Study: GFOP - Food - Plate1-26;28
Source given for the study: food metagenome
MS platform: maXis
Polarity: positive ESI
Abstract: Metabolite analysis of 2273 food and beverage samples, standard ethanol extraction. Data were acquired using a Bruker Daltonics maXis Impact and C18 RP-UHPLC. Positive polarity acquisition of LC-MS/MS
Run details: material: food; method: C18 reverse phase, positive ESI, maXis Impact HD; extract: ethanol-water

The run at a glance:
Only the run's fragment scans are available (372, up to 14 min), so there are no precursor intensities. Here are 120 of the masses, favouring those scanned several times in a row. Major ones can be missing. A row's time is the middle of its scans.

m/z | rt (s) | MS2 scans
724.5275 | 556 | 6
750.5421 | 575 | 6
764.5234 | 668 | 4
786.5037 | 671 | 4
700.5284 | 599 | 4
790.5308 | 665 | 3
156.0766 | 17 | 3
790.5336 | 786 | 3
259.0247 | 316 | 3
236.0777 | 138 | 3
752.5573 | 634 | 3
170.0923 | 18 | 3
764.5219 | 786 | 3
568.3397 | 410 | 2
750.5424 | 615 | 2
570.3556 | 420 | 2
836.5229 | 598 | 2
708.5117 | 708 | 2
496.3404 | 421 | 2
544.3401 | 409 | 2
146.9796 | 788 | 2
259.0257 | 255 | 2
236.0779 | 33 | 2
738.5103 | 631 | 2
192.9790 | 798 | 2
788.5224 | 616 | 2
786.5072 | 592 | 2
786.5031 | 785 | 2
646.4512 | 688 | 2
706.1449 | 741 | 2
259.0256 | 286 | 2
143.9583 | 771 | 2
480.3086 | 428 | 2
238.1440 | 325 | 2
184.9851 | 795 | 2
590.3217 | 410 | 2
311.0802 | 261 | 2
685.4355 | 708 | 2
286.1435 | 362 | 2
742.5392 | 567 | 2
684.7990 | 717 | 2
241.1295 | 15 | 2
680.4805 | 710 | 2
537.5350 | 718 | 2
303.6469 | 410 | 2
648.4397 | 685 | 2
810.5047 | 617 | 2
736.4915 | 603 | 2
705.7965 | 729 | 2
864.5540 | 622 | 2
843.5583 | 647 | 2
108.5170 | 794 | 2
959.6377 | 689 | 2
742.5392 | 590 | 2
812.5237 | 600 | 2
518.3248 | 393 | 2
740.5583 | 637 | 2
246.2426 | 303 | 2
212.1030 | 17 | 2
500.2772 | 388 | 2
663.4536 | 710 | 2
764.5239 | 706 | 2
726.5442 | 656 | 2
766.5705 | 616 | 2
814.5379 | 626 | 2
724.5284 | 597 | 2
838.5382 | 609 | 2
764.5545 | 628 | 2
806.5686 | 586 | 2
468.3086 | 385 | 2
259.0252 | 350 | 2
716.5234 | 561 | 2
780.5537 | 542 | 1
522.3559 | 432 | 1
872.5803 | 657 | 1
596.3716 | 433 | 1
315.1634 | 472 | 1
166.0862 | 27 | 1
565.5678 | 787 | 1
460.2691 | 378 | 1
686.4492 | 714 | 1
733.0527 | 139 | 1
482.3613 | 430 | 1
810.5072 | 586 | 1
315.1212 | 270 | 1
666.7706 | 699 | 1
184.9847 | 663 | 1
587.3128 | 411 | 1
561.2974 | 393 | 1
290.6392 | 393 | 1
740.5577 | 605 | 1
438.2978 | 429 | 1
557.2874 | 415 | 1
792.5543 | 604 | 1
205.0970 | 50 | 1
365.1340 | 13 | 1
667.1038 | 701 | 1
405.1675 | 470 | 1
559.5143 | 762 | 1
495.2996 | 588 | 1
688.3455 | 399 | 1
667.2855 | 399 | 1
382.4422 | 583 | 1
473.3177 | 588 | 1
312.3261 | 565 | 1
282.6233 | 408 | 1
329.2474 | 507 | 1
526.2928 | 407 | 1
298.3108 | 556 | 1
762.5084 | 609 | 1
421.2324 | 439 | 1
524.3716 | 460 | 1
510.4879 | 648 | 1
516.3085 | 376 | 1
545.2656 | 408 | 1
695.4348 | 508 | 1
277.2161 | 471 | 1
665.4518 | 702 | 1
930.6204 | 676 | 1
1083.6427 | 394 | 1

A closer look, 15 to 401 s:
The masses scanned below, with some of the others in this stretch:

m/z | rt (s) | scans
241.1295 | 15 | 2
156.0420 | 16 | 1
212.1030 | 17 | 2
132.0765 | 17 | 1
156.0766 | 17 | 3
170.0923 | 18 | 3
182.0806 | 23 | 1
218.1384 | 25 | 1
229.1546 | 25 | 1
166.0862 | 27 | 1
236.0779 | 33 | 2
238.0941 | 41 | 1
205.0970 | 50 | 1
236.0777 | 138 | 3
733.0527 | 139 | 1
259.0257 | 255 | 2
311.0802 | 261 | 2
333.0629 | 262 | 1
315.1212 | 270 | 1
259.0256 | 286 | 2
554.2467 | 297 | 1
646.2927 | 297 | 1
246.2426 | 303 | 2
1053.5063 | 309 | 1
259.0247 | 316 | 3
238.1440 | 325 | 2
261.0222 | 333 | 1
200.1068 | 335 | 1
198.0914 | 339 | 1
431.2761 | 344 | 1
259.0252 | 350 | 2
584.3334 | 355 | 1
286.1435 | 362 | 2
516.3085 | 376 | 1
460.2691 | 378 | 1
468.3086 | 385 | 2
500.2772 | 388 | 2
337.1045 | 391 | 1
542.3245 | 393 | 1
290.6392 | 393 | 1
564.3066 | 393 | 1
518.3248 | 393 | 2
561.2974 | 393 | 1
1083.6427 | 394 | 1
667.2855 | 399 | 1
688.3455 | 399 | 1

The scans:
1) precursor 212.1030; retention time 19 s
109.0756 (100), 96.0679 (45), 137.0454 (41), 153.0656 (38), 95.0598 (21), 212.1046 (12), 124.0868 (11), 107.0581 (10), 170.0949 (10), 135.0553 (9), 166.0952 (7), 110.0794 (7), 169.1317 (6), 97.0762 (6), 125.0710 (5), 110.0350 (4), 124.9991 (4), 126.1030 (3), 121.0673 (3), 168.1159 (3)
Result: Likely N-Acetyl-3-methylhistidine, CC(=O)NC(Cc1cncn1C)C(=O)O (C9H13N3O3, [M+H]+). Class: Carboxylic acids and derivatives.
Chance of each structure for C9H13N3O3 [M+H]+: N-Acetyl-3-methylhistidine, CC(=O)NC(Cc1cncn1C)C(=O)O (79%); other (21%)
Peak assignments: 95.0598 C5H7N2+ (*Cc1cncn1C); 97.0762 C5H9N2+ (*Cc1cncn1C); 109.0756 C6H9N2+; 110.0350 C4H4N3O+; 124.0868 C6H10N3+ loss of C3H4O3; 125.0710 C6H9N2O+ loss of C3H5NO2; 135.0553 C7H7N2O+ loss of C2H7NO2; 153.0656 C7H9N2O2+ (*C(Cc1cncn1C)C(=O)O); 212.1046 C9H14N3O3+ precursor

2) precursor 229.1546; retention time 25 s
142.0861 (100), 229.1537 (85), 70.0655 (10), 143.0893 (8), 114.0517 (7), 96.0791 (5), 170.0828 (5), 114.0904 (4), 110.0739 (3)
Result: Tentatively Tmap, CC(C(=O)N1CCCC1C(=O)[O-])[N+](C)(C)C (C11H21N2O3, [M]+).
Chance of each structure: Tmap, CC(C(=O)N1CCCC1C(=O)[O-])[N+](C)(C)C as [M]+ (68%); C[N+](C)(C)CCC(=O)N1CCCC1C(=O)O as [M]+ (in silico) (3%); other (29%)
Peak assignments: 70.0655 C4H8N+; 142.0861 C7H12NO2+ loss of C4H9NO; 229.1537 C11H21N2O3+ precursor

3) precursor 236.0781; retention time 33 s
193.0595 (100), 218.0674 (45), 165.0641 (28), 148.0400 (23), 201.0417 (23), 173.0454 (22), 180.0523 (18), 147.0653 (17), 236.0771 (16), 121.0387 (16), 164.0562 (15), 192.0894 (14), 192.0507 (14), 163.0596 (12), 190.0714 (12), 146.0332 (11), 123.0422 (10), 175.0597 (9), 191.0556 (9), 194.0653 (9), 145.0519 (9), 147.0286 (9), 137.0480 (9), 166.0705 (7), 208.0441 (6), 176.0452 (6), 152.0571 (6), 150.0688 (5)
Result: Likely formula C9H9N5O3 ([M+H]+, ion C9H10N5O3+). Class: Pteridines and derivatives.
Chance of each structure for C9H9N5O3 [M+H]+: 2-amino-6-(1-hydroxy-2-oxopropyl)-3H-pteridin-4-one, CC(=O)C(O)c1cnc2nc(N)[nH]c(=O)c2n1 (29%); other (71%)
Peak assignments: 121.0387 C6H5N2O+; 147.0653 C7H7N4+ loss of C2H3NO3; 152.0571 C5H6N5O+ loss of C4H4O2; 164.0562 C6H6N5O+ loss of C3H4O2; 165.0641 C6H7N5O+•; 173.0454 C8H5N4O+ loss of CH5NO2; 176.0452 C8H6N3O2+ loss of CH4N2O; 180.0523 C8H8N2O3+•; 190.0714 C8H8N5O+ loss of CH2O2; 191.0556 C8H7N4O2+ loss of CH3NO; 192.0507 C7H6N5O2+ loss of C2H4O; 218.0674 C9H8N5O2+ loss of H2O; 236.0771 C9H10N5O3+ precursor

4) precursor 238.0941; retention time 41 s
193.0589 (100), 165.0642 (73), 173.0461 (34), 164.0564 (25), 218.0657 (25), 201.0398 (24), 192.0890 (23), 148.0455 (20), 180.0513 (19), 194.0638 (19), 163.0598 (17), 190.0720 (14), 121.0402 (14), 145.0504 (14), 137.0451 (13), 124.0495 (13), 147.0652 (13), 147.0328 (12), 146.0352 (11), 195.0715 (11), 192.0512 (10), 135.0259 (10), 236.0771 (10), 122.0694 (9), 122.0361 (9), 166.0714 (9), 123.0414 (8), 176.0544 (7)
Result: Tentatively Sepiapterin, CC(O)C(=O)C1=Nc2c([nH]c(N)nc2=O)NC1 or a related isomer (C9H11N5O3, [M+H]+). Class: Pteridines and derivatives.
Chance of each structure for C9H11N5O3 [M+H]+: Sepiapterin, CC(O)C(=O)C1=Nc2c([nH]c(N)nc2=O)NC1 (44%); 7-[(1R,2S)-1,2-dihydroxypropyl]-2-imino-4aH-pteridin-4-one, CC(O)C(O)C1=NC2=NC(=N)NC(=O)C2N=C1 (15%); other (41%)
Peak assignments: 121.0402 C6H5N2O+; 124.0495 C5H6N3O+; 137.0451 C5H5N4O+; 145.0504 C7H5N4+ loss of C2H7NO3; 146.0352 C7H4N3O+ loss of C2H8N2O2; 164.0564 C6H6N5O+ loss of C3H6O2; 165.0642 C6H7N5O+•; 166.0714 C6H8N5O+ loss of C3H4O2; 173.0461 C8H5N4O+; 180.0513 C6H6N5O2+ loss of C3H6O; 190.0720 C8H8N5O+ loss of CH4O2; 192.0512 C7H6N5O2+ loss of C2H6O; 193.0589 C7H7N5O2+•

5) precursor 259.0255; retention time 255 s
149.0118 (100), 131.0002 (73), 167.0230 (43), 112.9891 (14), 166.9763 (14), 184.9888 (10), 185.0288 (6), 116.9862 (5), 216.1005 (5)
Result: Likely metal adduct ion.

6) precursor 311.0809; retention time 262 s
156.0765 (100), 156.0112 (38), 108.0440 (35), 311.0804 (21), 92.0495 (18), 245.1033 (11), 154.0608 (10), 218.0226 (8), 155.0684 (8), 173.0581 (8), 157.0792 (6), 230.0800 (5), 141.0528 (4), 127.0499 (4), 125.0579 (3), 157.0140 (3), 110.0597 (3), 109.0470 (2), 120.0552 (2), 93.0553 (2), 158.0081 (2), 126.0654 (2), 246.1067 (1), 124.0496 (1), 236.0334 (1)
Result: Likely Sulfadimethoxine, COc1cc(NS(=O)(=O)c2ccc(N)cc2)nc(OC)n1 (C12H14N4O4S, [M+H]+). Class: Benzene and substituted derivatives.
Chance of each structure for C12H14N4O4S [M+H]+: Sulfadimethoxine, COc1cc(NS(=O)(=O)c2ccc(N)cc2)nc(OC)n1 (79%); sulphamoprine, COc1cc(OC)nc(NS(=O)(=O)c2ccc(N)cc2)n1 (9%); Sulfadoxine, COc1ncnc(NS(=O)(=O)c2ccc(N)cc2)c1OC (5%); other (7%)
Peak assignments: 92.0495 C6H6N+ (*c1ccc(N)cc1); 108.0440 C6H6NO+; 154.0608 C6H8N3O2+ (*Nc1cc(OC)nc(OC)n1); 156.0112 C6H6NO2S+ (*S(=O)(=O)c1ccc(N)cc1); 156.0765 C6H10N3O2+ (*Nc1cc(OC)nc(OC)n1); 218.0226 C6H8N3O4S+ (*S(=O)(=O)Nc1cc(OC)nc(OC)n1); 245.1033 C12H13N4O2+ loss of H2O2S; 311.0804 C12H15N4O4S+ precursor

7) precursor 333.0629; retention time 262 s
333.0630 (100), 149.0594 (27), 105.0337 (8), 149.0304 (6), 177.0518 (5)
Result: Comes out with scan 6, and together they fit one molecule, C12H14N4O4S, as [M+H]+ there and [M+Na]+ here. Likely Sulfadimethoxine, COc1cc(NS(=O)(=O)c2ccc(N)cc2)nc(OC)n1 (C12H14N4O4S, [M+Na]+). Class: Benzene and substituted derivatives. This ion alone may not settle the call.
Peak assignments: 105.0337 C7H5O+; 149.0594 C9H9O2+; 177.0518 C8H10NaO3+; 333.0630 C12H14N4NaO4S+ precursor

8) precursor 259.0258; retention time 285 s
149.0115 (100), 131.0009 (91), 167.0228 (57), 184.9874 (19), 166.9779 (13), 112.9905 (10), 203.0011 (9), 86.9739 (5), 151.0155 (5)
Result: Likely metal adduct ion.

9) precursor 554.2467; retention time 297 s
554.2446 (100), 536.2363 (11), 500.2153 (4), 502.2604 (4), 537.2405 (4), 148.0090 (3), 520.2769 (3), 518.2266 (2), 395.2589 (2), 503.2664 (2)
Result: Precursor loses H2O to 536.2363, 3 H2O to 500.2153. No confident formula. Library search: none.

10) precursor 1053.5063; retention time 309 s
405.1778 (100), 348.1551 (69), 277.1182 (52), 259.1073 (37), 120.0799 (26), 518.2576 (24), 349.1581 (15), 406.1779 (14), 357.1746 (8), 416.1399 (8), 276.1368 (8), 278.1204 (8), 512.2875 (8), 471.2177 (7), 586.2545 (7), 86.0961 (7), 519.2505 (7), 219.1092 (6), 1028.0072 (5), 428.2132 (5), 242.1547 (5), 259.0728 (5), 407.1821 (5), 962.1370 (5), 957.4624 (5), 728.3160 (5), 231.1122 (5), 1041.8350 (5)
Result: Small ions: 120.0799 C8H10N+, 86.0961 C5H12N+. Commonly read as 120.0799 (phenylalanine immonium), though other structures fit. No confident formula. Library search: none.

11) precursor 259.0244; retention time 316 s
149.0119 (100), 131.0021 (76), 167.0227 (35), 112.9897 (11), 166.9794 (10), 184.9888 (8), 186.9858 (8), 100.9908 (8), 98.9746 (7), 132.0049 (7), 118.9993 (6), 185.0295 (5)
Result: Likely metal adduct ion.

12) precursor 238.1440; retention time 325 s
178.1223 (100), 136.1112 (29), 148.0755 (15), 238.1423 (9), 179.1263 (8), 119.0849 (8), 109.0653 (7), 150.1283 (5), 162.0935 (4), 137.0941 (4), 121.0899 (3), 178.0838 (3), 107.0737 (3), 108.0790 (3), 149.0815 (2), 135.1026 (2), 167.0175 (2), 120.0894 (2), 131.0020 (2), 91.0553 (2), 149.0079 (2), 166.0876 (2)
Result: Likely formula C13H19NO3 ([M+H]+, ion C13H20NO3+). A better scan would help confirm this.
Peak assignments: 109.0653 C7H9O+; 119.0849 C9H11+; 136.1112 C9H14N+; 148.0755 C9H10NO+ loss of C4H10O2; 150.1283 C10H16N+ loss of C3H4O3; 178.1223 C11H16NO+ loss of C2H4O2; 238.1423 C13H20NO3+ precursor

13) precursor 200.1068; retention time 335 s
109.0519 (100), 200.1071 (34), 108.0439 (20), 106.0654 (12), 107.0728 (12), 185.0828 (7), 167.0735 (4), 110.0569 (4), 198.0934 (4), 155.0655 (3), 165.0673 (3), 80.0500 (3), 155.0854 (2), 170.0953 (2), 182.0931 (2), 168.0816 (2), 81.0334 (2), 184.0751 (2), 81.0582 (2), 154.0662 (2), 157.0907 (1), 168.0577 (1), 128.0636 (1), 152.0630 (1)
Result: Tentatively 3-(4-methylanilino)phenol, Cc1ccc(Nc2cccc(O)c2)cc1 or a related isomer (C13H13NO, [M+H]+). Class: Benzene and substituted derivatives.
Peak assignments: 106.0654 C7H8N+ loss of C6H6O; 107.0728 C7H9N+•; 108.0439 C6H6NO+ loss of C7H8; 109.0519 C6H7NO+•; 200.1071 C13H14NO+ precursor

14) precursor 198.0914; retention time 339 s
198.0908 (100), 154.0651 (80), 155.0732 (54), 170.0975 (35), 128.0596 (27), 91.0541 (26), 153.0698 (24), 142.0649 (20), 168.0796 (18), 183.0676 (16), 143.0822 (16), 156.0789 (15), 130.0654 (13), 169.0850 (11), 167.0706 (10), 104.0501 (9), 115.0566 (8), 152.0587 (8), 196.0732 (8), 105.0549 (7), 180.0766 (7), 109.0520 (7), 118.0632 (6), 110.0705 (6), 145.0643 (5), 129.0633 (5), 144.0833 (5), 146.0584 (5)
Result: Best ion formula, uncertain: C13H12NO+. This spectrum alone may not be enough to confirm it.
Peak assignments: 91.0541 C7H7+; 104.0501 C7H6N+ loss of C6H6O; 130.0654 C9H8N+ loss of C4H4O; 142.0649 C10H8N+ loss of C3H4O; 145.0643 C10H9O+ loss of C3H3N; 153.0698 C12H9+ loss of CH3NO; 154.0651 C11H8N+ loss of C2H4O; 155.0732 C11H9N+•; 168.0796 C12H10N+ loss of CH2O; 183.0676 C12H9NO+•; 198.0908 C13H12NO+ precursor

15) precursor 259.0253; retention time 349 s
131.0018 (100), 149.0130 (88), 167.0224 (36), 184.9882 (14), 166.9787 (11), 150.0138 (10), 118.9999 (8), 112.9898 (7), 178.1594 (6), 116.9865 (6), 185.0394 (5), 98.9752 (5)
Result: Likely metal adduct ion.

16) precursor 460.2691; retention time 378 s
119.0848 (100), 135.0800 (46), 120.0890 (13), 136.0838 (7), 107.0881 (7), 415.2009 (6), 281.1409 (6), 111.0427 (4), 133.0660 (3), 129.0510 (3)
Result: Best ion formula, uncertain: C26H38NO6+. A better scan would help confirm this.
Peak assignments: 119.0848 C9H11+; 135.0800 C9H11O+

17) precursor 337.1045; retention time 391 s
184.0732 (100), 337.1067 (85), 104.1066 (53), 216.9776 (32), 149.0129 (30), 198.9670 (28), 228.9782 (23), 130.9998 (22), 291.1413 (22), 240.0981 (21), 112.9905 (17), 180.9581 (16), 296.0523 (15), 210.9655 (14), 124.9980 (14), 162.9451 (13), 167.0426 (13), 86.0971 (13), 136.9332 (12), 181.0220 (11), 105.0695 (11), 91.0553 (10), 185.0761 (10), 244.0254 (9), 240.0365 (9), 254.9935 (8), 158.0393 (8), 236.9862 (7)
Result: Small ions: 105.0695 C8H9+, 104.1066 C5H14NO+. Commonly read as 104.1066 (choline), though other structures fit. No confident formula. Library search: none.

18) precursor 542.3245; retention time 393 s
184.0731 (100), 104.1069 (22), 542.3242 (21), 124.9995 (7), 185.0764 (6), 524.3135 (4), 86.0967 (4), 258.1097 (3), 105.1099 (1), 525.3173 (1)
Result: [M+H]+ of LPC 20:5, C28H48NO7P (rule-based lipid annotation).
Peak assignments: 104.1069 C5H14NO+; 124.9995 C2H6O4P+; 184.0731 C5H15NO4P+; 524.3135 C28H47NO6P+ loss of H2O; 542.3242 C28H49NO7P+ precursor

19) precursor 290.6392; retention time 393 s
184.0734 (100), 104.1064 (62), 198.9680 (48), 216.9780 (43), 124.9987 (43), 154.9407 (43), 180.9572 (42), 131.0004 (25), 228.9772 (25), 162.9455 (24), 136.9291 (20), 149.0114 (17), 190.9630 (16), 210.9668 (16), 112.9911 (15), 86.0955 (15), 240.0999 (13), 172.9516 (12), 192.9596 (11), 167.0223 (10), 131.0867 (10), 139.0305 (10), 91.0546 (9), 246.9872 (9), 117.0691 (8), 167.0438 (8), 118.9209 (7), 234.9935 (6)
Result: No confident formula. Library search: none.

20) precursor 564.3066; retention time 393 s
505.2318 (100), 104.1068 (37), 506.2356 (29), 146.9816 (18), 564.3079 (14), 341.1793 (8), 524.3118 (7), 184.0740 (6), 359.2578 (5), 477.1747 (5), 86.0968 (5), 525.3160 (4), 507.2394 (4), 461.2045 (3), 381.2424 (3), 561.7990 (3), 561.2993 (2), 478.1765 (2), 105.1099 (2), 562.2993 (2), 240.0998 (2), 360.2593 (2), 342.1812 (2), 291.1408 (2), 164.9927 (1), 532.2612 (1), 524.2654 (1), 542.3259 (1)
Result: Elutes with scan 18, and together they fit one molecule, C28H48NO7P, as [M+H]+ there and [M+Na]+ here. Likely the lipid LPC 20:5 (C28H48NO7P, [M+Na]+).
Peak assignments: 86.0968 C5H12N+; 104.1068 C5H14NO+; 146.9816 C2H5NaO4P+; 359.2578 C23H35O3+; 505.2318 C25H39NaO7P+ loss of C3H9N; 564.3079 C28H48NNaO7P+ precursor

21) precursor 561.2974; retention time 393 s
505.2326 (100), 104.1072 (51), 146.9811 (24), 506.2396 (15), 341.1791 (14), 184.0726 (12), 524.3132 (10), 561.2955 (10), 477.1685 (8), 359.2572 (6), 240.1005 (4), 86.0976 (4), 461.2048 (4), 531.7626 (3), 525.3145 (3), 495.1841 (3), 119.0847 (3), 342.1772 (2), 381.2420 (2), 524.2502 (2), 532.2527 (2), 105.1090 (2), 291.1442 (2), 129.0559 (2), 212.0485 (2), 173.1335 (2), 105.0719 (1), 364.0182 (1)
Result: Precursor loses C4H8 to 505.2326. Small ions: 104.1072 C5H14NO+. Commonly read as 104.1072 (choline), though other structures fit. No confident formula. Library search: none.

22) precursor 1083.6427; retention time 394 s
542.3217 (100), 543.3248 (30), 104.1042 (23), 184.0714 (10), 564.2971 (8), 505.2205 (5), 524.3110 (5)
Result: Elutes with scan 18, and the two masses fit one molecule, C28H48NO7P, as [M+H]+ there and [2M+H]+ here. So this ion is probably C56H97N2O14P2+.

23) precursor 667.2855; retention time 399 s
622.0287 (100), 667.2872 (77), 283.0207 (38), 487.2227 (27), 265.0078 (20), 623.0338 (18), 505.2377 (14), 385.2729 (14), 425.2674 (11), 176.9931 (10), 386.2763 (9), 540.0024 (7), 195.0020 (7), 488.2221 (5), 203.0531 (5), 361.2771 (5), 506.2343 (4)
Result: Ion formula C31H49NaO12P+; adduct and structure open.
Peak assignments: 195.0020 C3H9NaO6P+; 203.0531 C6H12NaO6+; 265.0078 C6H11NaO8P+; 385.2729 C25H37O3+; 425.2674 C27H37O4+; 487.2227 C25H37NaO6P+; 667.2872 C31H49NaO12P+ precursor

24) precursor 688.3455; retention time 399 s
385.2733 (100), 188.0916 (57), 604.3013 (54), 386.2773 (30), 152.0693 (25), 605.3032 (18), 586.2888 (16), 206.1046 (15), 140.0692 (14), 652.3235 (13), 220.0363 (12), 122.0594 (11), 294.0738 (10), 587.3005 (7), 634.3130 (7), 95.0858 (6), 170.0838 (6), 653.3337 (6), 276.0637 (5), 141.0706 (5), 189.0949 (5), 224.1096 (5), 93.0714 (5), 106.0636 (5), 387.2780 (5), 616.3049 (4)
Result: Tentatively CCC=CCC=CCC=CCC=CCC=CCC=CCCC(=O)OC(CO)COP(=O)(O)OCCNCC1(O)OCC(O)C(O)C1O or a related isomer (C33H54NO12P, [M+H]+).
Chance of each structure for C33H54NO12P [M+H]+: CCC=CCC=CCC=CCC=CCC=CCC=CCCC(=O)OC(CO)COP(=O)(O)OCCNCC1(O)OCC(O)C(O)C1O (37%); CCC=CCC=CCC=CCC=CCC=CCC=CCCC(=O)OCC(O)COP(=O)(O)OCCNCC1(O)OCC(O)C(O)C1O (33%); other (30%)
Peak assignments: 95.0858 C7H11+; 122.0594 C7H8NO+; 152.0693 C8H10NO2+; 188.0916 C8H14NO4+; 220.0363 C7H11NO5P+; 276.0637 C10H15NO6P+; 294.0738 C10H17NO7P+; 385.2733 C25H37O3+; 586.2888 C29H47O10P+•; 604.3013 C32H47NO8P+; 634.3130 C33H49NO9P+ loss of 3 H2O; 652.3235 C33H51NO10P+ loss of 2 H2O

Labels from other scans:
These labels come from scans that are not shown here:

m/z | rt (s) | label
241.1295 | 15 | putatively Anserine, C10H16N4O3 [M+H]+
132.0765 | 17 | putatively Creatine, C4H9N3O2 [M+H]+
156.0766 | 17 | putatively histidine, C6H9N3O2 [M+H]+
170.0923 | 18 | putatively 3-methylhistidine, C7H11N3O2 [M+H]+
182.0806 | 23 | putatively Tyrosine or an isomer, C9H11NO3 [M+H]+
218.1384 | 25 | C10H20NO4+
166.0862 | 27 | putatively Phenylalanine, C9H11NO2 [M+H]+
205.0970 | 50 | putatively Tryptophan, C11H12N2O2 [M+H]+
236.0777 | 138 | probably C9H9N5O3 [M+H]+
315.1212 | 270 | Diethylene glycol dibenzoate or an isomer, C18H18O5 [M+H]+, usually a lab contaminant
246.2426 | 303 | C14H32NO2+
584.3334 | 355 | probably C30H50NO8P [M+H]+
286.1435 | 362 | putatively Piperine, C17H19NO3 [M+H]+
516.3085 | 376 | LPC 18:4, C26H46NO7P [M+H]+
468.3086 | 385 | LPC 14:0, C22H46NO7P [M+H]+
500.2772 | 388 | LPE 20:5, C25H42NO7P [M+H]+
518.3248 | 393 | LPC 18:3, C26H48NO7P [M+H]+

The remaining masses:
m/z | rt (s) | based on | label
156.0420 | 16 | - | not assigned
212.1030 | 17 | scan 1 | likely N-Acetyl-3-methylhistidine, C9H13N3O3 [M+H]+
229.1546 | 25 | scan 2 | tentatively Tmap, C11H21N2O3 [M]+
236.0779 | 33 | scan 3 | probably C9H9N5O3 [M+H]+
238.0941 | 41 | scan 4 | tentatively Sepiapterin or an isomer, C9H11N5O3 [M+H]+
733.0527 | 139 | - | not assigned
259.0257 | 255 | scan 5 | probably a metal adduct ion
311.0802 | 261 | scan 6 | likely Sulfadimethoxine, C12H14N4O4S [M+H]+, often an added standard
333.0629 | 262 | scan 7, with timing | probably [M+Na]+ of the molecule that gives 311.0802 (likely Sulfadimethoxine), often an added standard
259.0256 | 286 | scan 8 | probably a metal adduct ion
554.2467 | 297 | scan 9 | not assigned
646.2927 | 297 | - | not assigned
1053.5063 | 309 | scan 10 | not assigned
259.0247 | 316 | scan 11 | probably a metal adduct ion
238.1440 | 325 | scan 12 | probably C13H19NO3 [M+H]+
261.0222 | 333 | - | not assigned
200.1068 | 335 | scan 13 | tentatively 3-(4-methylanilino)phenol or an isomer, C13H13NO [M+H]+
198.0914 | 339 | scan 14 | tentatively C13H12NO+
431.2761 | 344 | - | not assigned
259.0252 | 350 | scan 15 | probably a metal adduct ion
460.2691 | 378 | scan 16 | tentatively C26H38NO6+
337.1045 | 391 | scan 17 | not assigned
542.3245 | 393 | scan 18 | LPC 20:5, C28H48NO7P [M+H]+
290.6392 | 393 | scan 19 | not assigned
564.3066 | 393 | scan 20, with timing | probably [M+Na]+ of the molecule that gives 542.3245 (LPC 20:5)
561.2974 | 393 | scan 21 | not assigned
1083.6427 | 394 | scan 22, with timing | probably [2M+H]+ of the molecule that gives 542.3245 (LPC 20:5)
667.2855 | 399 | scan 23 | C31H49NaO12P+
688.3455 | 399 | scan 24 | tentatively CCC=CCC=CCC=CCC=CCC=CCC=CCCC(=O)OC(CO)COP(=O)(O)OCCNCC1(O)OCC(O)C(O)C1O or an isomer, C33H54NO12P [M+H]+

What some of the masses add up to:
- At 261 s, 2 masses probably come from one molecule, likely Sulfadimethoxine (C12H14N4O4S), often an added standard: 311.0802 [M+H]+ and 333.0629 [M+Na]+.
- At 393 s, 3 masses probably come from one molecule, LPC 20:5 (C28H48NO7P): 542.3245 [M+H]+, 564.3066 [M+Na]+ and 1083.6427 [2M+H]+.